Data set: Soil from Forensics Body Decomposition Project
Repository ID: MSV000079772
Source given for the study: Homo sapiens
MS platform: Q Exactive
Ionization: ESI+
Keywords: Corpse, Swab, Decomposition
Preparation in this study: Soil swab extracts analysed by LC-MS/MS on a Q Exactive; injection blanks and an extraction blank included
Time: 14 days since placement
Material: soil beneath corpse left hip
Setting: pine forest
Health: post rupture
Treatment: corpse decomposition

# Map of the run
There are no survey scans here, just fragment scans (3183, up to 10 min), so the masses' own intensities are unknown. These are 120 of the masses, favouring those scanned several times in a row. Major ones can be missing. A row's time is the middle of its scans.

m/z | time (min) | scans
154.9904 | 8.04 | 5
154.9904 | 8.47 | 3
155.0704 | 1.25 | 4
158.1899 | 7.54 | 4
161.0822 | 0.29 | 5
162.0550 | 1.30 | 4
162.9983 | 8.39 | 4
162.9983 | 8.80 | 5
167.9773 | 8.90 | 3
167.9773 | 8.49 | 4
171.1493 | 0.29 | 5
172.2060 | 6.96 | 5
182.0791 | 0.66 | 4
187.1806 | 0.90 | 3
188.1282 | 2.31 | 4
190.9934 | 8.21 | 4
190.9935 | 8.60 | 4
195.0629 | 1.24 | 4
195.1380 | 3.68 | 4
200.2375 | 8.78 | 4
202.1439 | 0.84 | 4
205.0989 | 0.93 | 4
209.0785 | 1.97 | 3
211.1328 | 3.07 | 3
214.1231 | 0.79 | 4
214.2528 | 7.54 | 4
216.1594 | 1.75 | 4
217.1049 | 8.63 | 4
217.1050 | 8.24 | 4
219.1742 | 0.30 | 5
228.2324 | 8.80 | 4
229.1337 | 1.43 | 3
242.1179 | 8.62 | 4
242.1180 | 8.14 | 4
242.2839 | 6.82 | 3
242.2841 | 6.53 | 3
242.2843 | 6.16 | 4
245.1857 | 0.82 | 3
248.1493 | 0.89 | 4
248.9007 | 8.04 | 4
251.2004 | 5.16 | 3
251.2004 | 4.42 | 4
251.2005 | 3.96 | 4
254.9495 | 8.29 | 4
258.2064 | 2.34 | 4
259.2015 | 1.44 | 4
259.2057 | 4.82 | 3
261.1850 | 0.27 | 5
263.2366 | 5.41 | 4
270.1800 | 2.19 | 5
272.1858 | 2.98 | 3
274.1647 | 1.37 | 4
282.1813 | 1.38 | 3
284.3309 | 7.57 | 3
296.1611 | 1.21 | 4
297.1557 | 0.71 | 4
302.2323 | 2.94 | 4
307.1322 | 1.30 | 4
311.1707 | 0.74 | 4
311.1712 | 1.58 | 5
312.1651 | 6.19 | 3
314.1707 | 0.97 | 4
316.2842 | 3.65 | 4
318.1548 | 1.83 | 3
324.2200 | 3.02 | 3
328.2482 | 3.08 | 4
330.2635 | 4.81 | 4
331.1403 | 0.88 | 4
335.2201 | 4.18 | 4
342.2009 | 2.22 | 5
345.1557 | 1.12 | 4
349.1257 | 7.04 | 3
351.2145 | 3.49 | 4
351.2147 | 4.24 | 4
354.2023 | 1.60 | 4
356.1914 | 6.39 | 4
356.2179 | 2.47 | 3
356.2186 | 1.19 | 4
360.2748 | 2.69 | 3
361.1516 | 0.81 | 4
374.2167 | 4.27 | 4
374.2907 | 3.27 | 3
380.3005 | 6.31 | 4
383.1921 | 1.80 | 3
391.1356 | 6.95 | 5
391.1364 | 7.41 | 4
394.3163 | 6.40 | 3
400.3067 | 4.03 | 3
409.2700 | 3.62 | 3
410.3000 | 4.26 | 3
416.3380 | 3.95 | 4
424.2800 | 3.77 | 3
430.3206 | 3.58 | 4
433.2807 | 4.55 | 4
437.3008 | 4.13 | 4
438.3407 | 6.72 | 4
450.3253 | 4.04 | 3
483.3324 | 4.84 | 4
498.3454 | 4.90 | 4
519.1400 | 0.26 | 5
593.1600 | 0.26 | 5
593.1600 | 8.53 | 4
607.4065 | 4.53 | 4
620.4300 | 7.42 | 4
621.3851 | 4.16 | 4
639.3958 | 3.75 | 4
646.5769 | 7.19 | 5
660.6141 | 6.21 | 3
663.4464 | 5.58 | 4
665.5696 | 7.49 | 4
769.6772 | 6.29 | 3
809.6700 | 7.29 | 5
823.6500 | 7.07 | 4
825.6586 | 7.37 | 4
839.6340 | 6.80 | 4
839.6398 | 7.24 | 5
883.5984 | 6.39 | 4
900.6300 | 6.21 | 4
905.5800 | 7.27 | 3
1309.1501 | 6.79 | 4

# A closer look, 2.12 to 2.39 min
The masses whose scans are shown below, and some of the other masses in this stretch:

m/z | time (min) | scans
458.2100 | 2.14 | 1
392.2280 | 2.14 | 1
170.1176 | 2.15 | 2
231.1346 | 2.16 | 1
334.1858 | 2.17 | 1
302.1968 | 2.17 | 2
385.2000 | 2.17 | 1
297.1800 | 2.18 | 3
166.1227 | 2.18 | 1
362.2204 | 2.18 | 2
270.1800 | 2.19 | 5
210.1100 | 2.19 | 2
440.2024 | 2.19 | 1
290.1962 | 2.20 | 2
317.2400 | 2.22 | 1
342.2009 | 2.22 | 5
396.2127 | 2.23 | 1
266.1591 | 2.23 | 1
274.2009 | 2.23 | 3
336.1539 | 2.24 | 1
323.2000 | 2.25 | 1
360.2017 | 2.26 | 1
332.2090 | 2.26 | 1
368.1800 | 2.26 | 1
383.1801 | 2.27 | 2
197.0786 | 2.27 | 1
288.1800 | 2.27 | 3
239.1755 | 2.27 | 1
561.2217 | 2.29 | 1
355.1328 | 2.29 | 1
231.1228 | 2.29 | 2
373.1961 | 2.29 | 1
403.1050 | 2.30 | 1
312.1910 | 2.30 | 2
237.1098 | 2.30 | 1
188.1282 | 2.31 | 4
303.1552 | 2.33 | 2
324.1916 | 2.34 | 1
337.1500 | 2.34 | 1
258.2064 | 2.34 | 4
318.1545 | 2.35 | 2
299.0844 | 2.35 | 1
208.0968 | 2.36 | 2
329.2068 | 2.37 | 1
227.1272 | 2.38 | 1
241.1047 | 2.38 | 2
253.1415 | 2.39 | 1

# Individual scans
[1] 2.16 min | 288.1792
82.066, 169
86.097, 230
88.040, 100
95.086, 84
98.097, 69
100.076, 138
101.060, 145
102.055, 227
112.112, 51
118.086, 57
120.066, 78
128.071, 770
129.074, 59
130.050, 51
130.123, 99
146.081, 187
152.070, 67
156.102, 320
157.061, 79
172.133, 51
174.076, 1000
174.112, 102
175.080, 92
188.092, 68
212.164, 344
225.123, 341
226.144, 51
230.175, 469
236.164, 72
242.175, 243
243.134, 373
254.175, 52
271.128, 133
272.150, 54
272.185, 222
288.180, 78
Best ion formula, uncertain: C14H26NO5+. A better scan would help confirm this.
Annotated peaks: 82.066: C5H8N+ | 86.097: C5H12N+ | 88.040: C3H6NO2+ | 95.086: C7H11+ (C7H15NO5 lost) | 98.097: C6H12N+ (C8H14O5 lost) | 100.076: C5H10NO+ (C9H16O4 lost) | 101.060: C5H9O2+ (C9H17NO3 lost) | 102.055: C4H8NO2+ (C10H18O3 lost) | 112.112: C7H14N+ (C7H12O5 lost) | 118.086: C5H12NO2+ (C9H14O3 lost) | 120.066: C4H10NO3+ (C10H16O2 lost) | 128.071: C6H10NO2+ (C8H16O3 lost) | 130.050: C5H8NO3+ (C9H18O2 lost) | 130.123: C7H16NO+ (C7H10O4 lost) | 146.081: C6H12NO3+ (C8H14O2 lost) | 152.070: C8H10NO2+ | 156.102: C8H14NO2+ (C6H12O3 lost) | 172.133: C9H18NO2+ (C5H8O3 lost) | 174.076: C7H12NO4+ (C7H14O lost) | 188.092: C8H14NO4+ (C6H12O lost) | 212.164: C12H22NO2+ (C2H4O3 lost) | 226.144: C12H20NO3+ (C2H6O2 lost) | 230.175: C12H24NO3+ (C2H2O2 lost) | 242.175: C13H24NO3+ (CH2O2 lost) | 272.150: C13H22NO5+ (CH4 lost) | 288.180: C14H26NO5+ (precursor)

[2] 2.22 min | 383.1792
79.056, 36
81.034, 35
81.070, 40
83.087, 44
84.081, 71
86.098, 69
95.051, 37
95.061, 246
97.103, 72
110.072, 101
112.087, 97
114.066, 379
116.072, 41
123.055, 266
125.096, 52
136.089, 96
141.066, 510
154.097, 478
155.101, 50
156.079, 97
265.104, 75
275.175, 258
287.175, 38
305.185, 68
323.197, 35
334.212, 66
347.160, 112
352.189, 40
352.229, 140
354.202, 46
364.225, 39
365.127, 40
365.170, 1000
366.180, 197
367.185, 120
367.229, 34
Neutral losses: H2O to 365.170, 2 H2O to 347.160. Low-mass fragments fit 154.097 C7H12N3O+, 141.066 C6H9N2O2+, 123.055 C6H7N2O+, 114.066 C4H8N3O+, 112.087 C5H10N3+, 110.072 C5H8N3+, 95.061 C5H7N2+, 84.081 C5H10N+. Tentative formulas, best first: C16H28N2NaO7+ 0.11. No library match.

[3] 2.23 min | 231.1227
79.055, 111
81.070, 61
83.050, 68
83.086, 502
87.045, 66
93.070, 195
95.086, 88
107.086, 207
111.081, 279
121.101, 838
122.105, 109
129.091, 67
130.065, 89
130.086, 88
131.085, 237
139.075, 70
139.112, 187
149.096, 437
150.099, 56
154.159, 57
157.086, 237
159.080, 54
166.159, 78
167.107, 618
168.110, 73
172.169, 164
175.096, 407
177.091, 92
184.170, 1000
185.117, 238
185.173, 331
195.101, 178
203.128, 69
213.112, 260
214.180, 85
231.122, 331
Likely formula C11H18O5 ([M+H]+, ion C11H19O5+).
Annotated peaks: 79.055: C6H7+ (C5H12O5 lost) | 81.070: C6H9+ (C5H10O5 lost) | 83.050: C5H7O+ (C6H12O4 lost) | 83.086: C6H11+ (C5H8O5 lost) | 87.045: C4H7O2+ (C7H12O3 lost) | 93.070: C7H9+ (C4H10O5 lost) | 95.086: C7H11+ (C4H8O5 lost) | 107.086: C8H11+ (C3H8O5 lost) | 111.081: C7H11O+ (C4H8O4 lost) | 129.091: C7H13O2+ (C4H6O3 lost) | 131.085: C10H11+ | 139.075: C8H11O2+ (C3H8O3 lost) | 139.112: C9H15O+ (C2H4O4 lost) | 149.096: C10H13O+ | 157.086: C8H13O3+ (C3H6O2 lost) | 159.080: C11H11O+ | 167.107: C10H15O2+ (CH2O2 + H2O lost) | 175.096: C8H15O4+ (C3H4O lost) | 177.091: C11H13O2+ (3 H2O lost) | 185.117: C10H17O3+ (CH2O2 lost) | 195.101: C11H15O3+ (2 H2O lost) | 203.128: C10H19O4+ (CO lost) | 213.112: C11H17O4+ (H2O lost) | 231.122: C11H19O5+ (precursor)
Ranked candidates for C11H18O5 [M+H]+: 8-(oxiran-2-ylmethoxy)-8-oxooctanoic acid, O=C(O)CCCCCCC(=O)OCC1CO1 (23%) | something else (77%)

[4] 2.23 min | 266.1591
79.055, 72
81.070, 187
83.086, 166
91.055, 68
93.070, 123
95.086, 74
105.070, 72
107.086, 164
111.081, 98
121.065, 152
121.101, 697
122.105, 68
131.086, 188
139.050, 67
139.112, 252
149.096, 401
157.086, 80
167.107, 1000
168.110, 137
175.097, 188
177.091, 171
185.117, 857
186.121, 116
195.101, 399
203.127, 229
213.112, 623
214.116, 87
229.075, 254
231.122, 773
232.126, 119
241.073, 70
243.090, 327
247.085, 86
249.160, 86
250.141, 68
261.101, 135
Tentatively 2,3-dihydroxyundecanedioic acid, O=C(O)CCCCCCCC(O)C(O)C(=O)O or a related isomer (C11H20O6, [M+NH4]+).
Annotated peaks: 79.055: C6H7+ | 81.070: C6H9+ | 83.086: C6H11+ (C5H13NO6 lost) | 91.055: C7H7+ | 93.070: C7H9+ | 95.086: C7H11+ | 105.070: C8H9+ | 107.086: C8H11+ | 111.081: C7H11O+ | 121.065: C8H9O+ | 131.086: C10H11+ | 139.112: C9H15O+ | 149.096: C10H13O+ | 157.086: C8H13O3+ | 167.107: C10H15O2+ | 175.097: C8H15O4+ (C3H9NO2 lost) | 177.091: C11H13O2+ | 185.117: C10H17O3+ | 195.101: C11H15O3+ | 203.127: C10H19O4+ (CH5NO2 lost) | 213.112: C11H17O4+ (2 H2O + NH3 lost) | 231.122: C11H19O5+ (H2O + NH3 lost)
Ranked candidates for C11H20O6 [M+NH4]+: 2,3-dihydroxyundecanedioic acid, O=C(O)CCCCCCCC(O)C(O)C(=O)O (23%) | something else (77%)

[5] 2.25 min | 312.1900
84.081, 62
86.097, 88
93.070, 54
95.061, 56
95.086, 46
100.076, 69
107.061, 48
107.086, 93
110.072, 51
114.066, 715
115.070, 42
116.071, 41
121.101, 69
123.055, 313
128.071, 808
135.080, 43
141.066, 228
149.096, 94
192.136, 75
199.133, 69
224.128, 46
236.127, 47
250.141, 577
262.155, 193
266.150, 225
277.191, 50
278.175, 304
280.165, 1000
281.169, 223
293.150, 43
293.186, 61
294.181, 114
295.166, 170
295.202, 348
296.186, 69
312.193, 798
Best ion formula, uncertain: C15H26N3O4+. A better scan would help confirm this.
Annotated peaks: 84.081: C5H10N+ | 86.097: C5H12N+ | 93.070: C7H9+ | 95.061: C5H7N2+ | 95.086: C7H11+ | 100.076: C5H10NO+ | 107.061: C6H7N2+ | 107.086: C8H11+ | 110.072: C5H8N3+ | 114.066: C4H8N3O+ (C11H18O3 lost) | 123.055: C6H7N2O+ (C9H19NO3 lost) | 128.071: C6H10NO2+ (C9H16N2O2 lost) | 135.080: C9H11O+ (C6H15N3O3 lost) | 141.066: C6H9N2O2+ (C9H17NO2 lost) | 149.096: C10H13O+ (C5H13N3O3 lost) | 199.133: C11H19O3+ (C4H7N3O lost) | 224.128: C12H18NO3+ (C3H8N2O lost) | 262.155: C14H20N3O2+ | 266.150: C13H20N3O3+ (C2H6O lost) | 280.165: C14H22N3O3+ (CH4O lost) | 294.181: C15H24N3O3+ (H2O lost) | 295.166: C15H23N2O4+ (NH3 lost) | 312.193: C15H26N3O4+ (precursor)

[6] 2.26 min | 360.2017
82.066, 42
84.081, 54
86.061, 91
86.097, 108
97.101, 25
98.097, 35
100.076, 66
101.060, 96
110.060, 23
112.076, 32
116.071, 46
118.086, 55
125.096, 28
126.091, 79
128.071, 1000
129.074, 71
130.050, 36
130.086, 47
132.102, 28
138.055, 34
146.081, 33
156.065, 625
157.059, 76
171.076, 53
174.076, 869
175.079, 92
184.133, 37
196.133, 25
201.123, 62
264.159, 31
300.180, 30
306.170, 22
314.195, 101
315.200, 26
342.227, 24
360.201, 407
Likely formula C17H29NO7 ([M+H]+, ion C17H30NO7+).
Annotated peaks: 82.066: C5H8N+ | 84.081: C5H10N+ | 86.061: C4H8NO+ | 86.097: C5H12N+ | 100.076: C5H10NO+ | 101.060: C5H9O2+ | 116.071: C5H10NO2+ | 118.086: C5H12NO2+ | 126.091: C7H12NO+ | 128.071: C6H10NO2+ | 130.086: C6H12NO2+ | 156.065: C7H10NO3+ | 174.076: C7H12NO4+ (C10H18O3 lost) | 314.195: C16H28NO5+ (CH2O2 lost) | 360.201: C17H30NO7+ (precursor)

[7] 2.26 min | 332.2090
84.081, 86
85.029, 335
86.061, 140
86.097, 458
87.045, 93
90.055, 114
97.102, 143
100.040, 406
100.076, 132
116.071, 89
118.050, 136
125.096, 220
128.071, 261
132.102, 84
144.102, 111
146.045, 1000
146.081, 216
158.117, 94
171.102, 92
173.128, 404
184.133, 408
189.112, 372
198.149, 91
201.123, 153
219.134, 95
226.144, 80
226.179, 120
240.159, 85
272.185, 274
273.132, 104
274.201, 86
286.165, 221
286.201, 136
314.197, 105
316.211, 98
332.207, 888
Low-mass fragments fit 171.102 C9H15O3+, 144.102 C7H14NO2+, 132.102 C6H14NO2+, 128.071 C6H10NO2+, 118.050 C4H8NO3+, 116.071 C5H10NO2+, 100.076 C5H10NO+, 100.040 C4H6NO2+, 97.102 C7H13+, 90.055 C3H8NO2+, 87.045 C4H7O2+, 86.097 C5H12N+, 86.061 C4H8NO+, 85.029 C4H5O2+, 84.081 C5H10N+. No formula scored well. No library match.

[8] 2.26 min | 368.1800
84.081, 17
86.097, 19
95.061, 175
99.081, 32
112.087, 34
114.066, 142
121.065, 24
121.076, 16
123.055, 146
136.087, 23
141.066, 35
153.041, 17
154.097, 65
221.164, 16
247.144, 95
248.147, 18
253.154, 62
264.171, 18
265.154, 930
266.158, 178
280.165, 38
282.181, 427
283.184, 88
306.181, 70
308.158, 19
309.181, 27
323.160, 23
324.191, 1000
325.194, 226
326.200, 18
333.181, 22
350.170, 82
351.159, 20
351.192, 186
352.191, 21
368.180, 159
Neutral losses: CO2 to 324.191, C3H2O3 to 282.181. Low-mass fragments fit 154.097 C7H12N3O+, 123.055 C6H7N2O+, 114.066 C4H8N3O+, 95.061 C5H7N2+. Tentative formulas, best first: C17H26N3O6+ 0.11. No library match.

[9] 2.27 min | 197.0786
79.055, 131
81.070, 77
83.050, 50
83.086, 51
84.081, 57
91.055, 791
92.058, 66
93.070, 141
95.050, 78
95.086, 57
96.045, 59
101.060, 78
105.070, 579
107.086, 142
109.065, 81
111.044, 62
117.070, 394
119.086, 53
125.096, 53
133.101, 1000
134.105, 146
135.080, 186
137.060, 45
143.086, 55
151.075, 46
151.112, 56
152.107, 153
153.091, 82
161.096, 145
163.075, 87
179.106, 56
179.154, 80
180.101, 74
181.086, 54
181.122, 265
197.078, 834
Best ion formula, uncertain: C8H14NaO4+. A better scan would help confirm this.

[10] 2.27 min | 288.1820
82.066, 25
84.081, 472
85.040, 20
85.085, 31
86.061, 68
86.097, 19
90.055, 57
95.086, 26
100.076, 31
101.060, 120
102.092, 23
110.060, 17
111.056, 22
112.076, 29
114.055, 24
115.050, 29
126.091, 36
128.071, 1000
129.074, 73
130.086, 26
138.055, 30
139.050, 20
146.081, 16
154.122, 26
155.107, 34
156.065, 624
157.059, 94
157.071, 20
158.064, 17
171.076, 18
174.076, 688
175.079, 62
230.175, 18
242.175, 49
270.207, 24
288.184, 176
Likely formula C14H25NO5 ([M+H]+, ion C14H26NO5+). Class: Carboxylic acids and derivatives.
Annotated peaks: 84.081: C5H10N+ | 86.061: C4H8NO+ | 90.055: C3H8NO2+ (C11H18O3 lost) | 101.060: C5H9O2+ (C9H17NO3 lost) | 128.071: C6H10NO2+ (C8H16O3 lost) | 156.065: C7H10NO3+ (C7H16O2 lost) | 174.076: C7H12NO4+ (C7H14O lost) | 242.175: C13H24NO3+ (CH2O2 lost) | 288.184: C14H26NO5+ (precursor)

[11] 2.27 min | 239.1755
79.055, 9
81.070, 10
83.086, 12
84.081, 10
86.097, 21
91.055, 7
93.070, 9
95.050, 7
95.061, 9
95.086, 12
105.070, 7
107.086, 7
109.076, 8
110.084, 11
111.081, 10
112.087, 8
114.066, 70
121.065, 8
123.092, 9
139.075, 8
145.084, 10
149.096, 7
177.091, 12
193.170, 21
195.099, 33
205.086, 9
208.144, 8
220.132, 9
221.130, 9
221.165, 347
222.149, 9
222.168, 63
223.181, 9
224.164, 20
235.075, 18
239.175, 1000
Composition C13H23N2O2+; not identified further.
Annotated peaks: 86.097: C5H12N+ (C8H11NO2 lost) | 193.170: C12H21N2+ (CH2O2 lost) | 221.165: C13H21N2O+ (H2O lost) | 239.175: C13H23N2O2+ (precursor)

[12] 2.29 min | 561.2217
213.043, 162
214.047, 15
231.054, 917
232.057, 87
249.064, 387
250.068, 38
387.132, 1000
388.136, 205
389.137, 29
Tentative formulas, best first: C23H37N4O10S+ 0.08. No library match.

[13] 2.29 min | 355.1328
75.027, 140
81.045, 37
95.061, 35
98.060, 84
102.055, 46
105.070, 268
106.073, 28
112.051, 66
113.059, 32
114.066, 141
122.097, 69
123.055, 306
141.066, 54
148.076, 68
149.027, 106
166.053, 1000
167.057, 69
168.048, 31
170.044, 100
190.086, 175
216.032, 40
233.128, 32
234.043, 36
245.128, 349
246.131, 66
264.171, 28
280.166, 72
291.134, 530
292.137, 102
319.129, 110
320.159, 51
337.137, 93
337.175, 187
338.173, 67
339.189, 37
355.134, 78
Low-mass fragments fit 141.066 C6H9N2O2+, 123.055 C6H7N2O+, 122.097 C8H12N+, 114.066 C4H8N3O+, 112.051 C4H6N3O+, 105.070 C8H9+, 98.060 C5H8NO+. Tentative formulas, best first: C16H23N2O5S+ 0.11. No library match.

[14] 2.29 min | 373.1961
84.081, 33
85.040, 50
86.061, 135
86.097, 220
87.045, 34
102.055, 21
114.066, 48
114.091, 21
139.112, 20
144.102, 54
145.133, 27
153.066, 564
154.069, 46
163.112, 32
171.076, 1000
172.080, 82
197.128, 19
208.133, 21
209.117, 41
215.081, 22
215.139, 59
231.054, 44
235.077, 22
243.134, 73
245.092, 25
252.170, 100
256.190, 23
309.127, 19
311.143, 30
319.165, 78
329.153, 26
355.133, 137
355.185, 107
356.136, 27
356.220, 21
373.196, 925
Neutral losses: H2O to 355.185. Tentative formulas, best first: C17H29N2O7+ 0.71. Top candidate: [M+H]+ of C17H28N2O7. If C17H29N2O7+: assigned ions: 355.185 C17H27N2O6+, 319.165 C17H23N2O4+, 243.134 C11H19N2O4+, 215.139 C10H19N2O3+, 209.117 C12H17O3+, 171.076 C7H11N2O3+, 153.066 C7H9N2O2+, 144.102 C7H14NO2+, 86.097 C5H12N+, 86.061 C4H8NO+, 85.040 C3H5N2O+. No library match.

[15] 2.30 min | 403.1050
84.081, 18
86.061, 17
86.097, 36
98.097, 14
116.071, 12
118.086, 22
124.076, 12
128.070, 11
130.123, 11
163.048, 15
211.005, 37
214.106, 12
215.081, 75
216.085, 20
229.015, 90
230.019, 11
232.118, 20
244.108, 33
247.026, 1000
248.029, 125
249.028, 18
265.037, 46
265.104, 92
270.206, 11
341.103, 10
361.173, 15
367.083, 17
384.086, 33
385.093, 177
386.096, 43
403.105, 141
Reads as iron adduct ion (FeC16H27O8+).

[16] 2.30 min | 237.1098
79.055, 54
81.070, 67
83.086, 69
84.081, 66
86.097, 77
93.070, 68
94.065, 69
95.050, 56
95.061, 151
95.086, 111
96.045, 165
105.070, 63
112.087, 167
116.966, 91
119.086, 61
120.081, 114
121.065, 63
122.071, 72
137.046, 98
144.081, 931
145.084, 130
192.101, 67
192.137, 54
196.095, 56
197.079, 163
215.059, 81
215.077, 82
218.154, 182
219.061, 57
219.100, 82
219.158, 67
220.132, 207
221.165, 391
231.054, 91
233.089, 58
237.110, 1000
Low-mass fragments fit 144.081 C10H10N+, 122.071 C6H8N3+, 120.081 C8H10N+, 112.087 C5H10N3+, 95.086 C7H11+, 95.061 C5H7N2+, 95.050 C6H7O+, 94.065 C6H8N+, 93.070 C7H9+, 86.097 C5H12N+, 84.081 C5H10N+, 83.086 C6H11+, 81.070 C6H9+, 79.055 C6H7+. No formula scored well. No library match.

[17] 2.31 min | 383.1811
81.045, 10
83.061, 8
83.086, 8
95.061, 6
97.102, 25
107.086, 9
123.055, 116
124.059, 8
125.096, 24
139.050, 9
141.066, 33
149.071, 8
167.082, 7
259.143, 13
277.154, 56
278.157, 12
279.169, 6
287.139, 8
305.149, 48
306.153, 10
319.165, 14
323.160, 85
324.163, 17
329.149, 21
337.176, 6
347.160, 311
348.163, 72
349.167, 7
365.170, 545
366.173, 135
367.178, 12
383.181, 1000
Likely formula C18H26N2O7 ([M+H]+, ion C18H27N2O7+).
Annotated peaks: 97.102: C7H13+ | 123.055: C6H7N2O+ | 141.066: C6H9N2O2+ | 277.154: C15H21N2O3+ (C3H6O4 lost) | 305.149: C16H21N2O4+ (C2H6O3 lost) | 323.160: C16H23N2O5+ (C2H4O2 lost) | 347.160: C18H23N2O5+ (2 H2O lost) | 365.170: C18H25N2O6+ (H2O lost) | 383.181: C18H27N2O7+ (precursor)

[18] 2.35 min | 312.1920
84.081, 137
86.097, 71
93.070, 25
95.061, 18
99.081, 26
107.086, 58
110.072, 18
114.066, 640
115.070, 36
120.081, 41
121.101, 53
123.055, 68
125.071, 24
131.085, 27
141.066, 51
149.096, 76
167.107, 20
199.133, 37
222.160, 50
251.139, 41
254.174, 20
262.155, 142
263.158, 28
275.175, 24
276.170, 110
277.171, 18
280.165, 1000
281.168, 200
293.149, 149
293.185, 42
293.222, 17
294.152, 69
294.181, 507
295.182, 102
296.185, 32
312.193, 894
Best ion formula, uncertain: C15H26N3O4+.
Annotated peaks: 84.081: C5H10N+ | 86.097: C5H12N+ | 107.086: C8H11+ | 114.066: C4H8N3O+ (C11H18O3 lost) | 120.081: C8H10N+ (C7H16N2O4 lost) | 123.055: C6H7N2O+ (C9H19NO3 lost) | 141.066: C6H9N2O2+ (C9H17NO2 lost) | 149.096: C10H13O+ (C5H13N3O3 lost) | 222.160: C12H20N3O+ (C3H6O3 lost) | 251.139: C13H19N2O3+ (C2H7NO lost) | 262.155: C14H20N3O2+ | 276.170: C15H22N3O2+ (2 H2O lost) | 280.165: C14H22N3O3+ (CH4O lost) | 294.181: C15H24N3O3+ (H2O lost) | 312.193: C15H26N3O4+ (precursor)

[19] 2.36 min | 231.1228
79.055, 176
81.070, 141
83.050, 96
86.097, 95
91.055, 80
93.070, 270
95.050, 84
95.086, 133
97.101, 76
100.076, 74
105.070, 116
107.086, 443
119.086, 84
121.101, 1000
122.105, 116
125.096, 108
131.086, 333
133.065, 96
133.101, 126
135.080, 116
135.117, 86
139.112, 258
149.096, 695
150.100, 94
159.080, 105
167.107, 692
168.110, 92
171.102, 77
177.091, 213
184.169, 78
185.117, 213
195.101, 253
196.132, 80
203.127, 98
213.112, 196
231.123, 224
Comes out with scan 4, and the two masses fit one molecule, C11H20O6, as [M+NH4]+ there and [M+H-H2O]+ here. So this ion is probably C11H19O5+.
Annotated peaks: 79.055: C6H7+ (C5H12O5 lost) | 81.070: C6H9+ (C5H10O5 lost) | 83.050: C5H7O+ (C6H12O4 lost) | 91.055: C7H7+ | 93.070: C7H9+ (C4H10O5 lost) | 95.050: C6H7O+ (C5H12O4 lost) | 95.086: C7H11+ (C4H8O5 lost) | 97.101: C7H13+ (C4H6O5 lost) | 105.070: C8H9+ | 107.086: C8H11+ (C3H8O5 lost) | 119.086: C9H11+ | 131.086: C10H11+ | 133.065: C9H9O+ | 135.080: C9H11O+ | 135.117: C10H15+ (CH4O5 lost) | 139.112: C9H15O+ (C2H4O4 lost) | 149.096: C10H13O+ | 159.080: C11H11O+ | 167.107: C10H15O2+ (CH2O2 + H2O lost) | 171.102: C9H15O3+ (C2H4O2 lost) | 177.091: C11H13O2+ (3 H2O lost) | 185.117: C10H17O3+ (CH2O2 lost) | 195.101: C11H15O3+ (2 H2O lost) | 203.127: C10H19O4+ (CO lost) | 213.112: C11H17O4+ (H2O lost) | 231.123: C11H19O5+ (precursor)

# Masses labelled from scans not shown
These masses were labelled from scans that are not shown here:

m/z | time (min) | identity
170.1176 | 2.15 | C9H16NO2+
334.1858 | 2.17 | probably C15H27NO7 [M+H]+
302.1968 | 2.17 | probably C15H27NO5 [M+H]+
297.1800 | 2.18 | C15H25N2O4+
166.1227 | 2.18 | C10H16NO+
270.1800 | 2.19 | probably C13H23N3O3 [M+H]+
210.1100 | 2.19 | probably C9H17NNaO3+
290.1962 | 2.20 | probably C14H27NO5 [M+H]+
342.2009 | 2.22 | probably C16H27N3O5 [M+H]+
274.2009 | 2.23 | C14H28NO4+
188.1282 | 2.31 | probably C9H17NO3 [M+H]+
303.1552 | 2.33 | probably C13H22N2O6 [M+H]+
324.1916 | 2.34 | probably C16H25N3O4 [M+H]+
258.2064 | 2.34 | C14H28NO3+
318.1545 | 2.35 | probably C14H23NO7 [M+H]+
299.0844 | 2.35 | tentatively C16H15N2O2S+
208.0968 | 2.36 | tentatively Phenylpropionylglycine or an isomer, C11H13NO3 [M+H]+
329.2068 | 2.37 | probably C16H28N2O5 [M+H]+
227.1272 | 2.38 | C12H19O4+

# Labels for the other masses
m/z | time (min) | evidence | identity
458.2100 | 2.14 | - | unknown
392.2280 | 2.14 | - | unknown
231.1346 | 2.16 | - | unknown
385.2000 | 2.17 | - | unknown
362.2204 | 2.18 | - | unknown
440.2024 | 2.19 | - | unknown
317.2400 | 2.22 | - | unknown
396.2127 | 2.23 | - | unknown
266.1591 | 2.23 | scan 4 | tentatively 2,3-dihydroxyundecanedioic acid or an isomer, C11H20O6 [M+NH4]+
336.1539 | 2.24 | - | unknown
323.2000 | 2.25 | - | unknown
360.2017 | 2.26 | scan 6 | probably C17H29NO7 [M+H]+
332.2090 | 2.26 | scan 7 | unknown
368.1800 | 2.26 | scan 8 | unknown
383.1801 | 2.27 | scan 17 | probably C18H26N2O7 [M+H]+
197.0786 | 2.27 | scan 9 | tentatively C8H14NaO4+
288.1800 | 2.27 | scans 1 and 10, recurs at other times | probably C14H25NO5 [M+H]+ (perhaps background, or a peak's tail)
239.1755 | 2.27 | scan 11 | C13H23N2O2+
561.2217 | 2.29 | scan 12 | unknown
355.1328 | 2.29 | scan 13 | unknown
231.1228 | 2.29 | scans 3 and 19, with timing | probably [M+H-H2O]+ of the molecule that gives 266.1591 (tentatively 2,3-dihydroxyundecanedioic acid or an isomer)
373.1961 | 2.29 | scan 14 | unknown
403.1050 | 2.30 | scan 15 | probably an iron adduct ion
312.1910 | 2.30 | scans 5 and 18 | tentatively C15H26N3O4+
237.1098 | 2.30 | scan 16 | unknown
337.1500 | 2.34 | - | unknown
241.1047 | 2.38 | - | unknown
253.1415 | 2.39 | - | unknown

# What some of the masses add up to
- At 2.23 min, 2 masses probably come from one molecule, tentatively 2,3-dihydroxyundecanedioic acid or an isomer (C11H20O6): 266.1591 [M+NH4]+ and 231.1228 [M+H-H2O]+.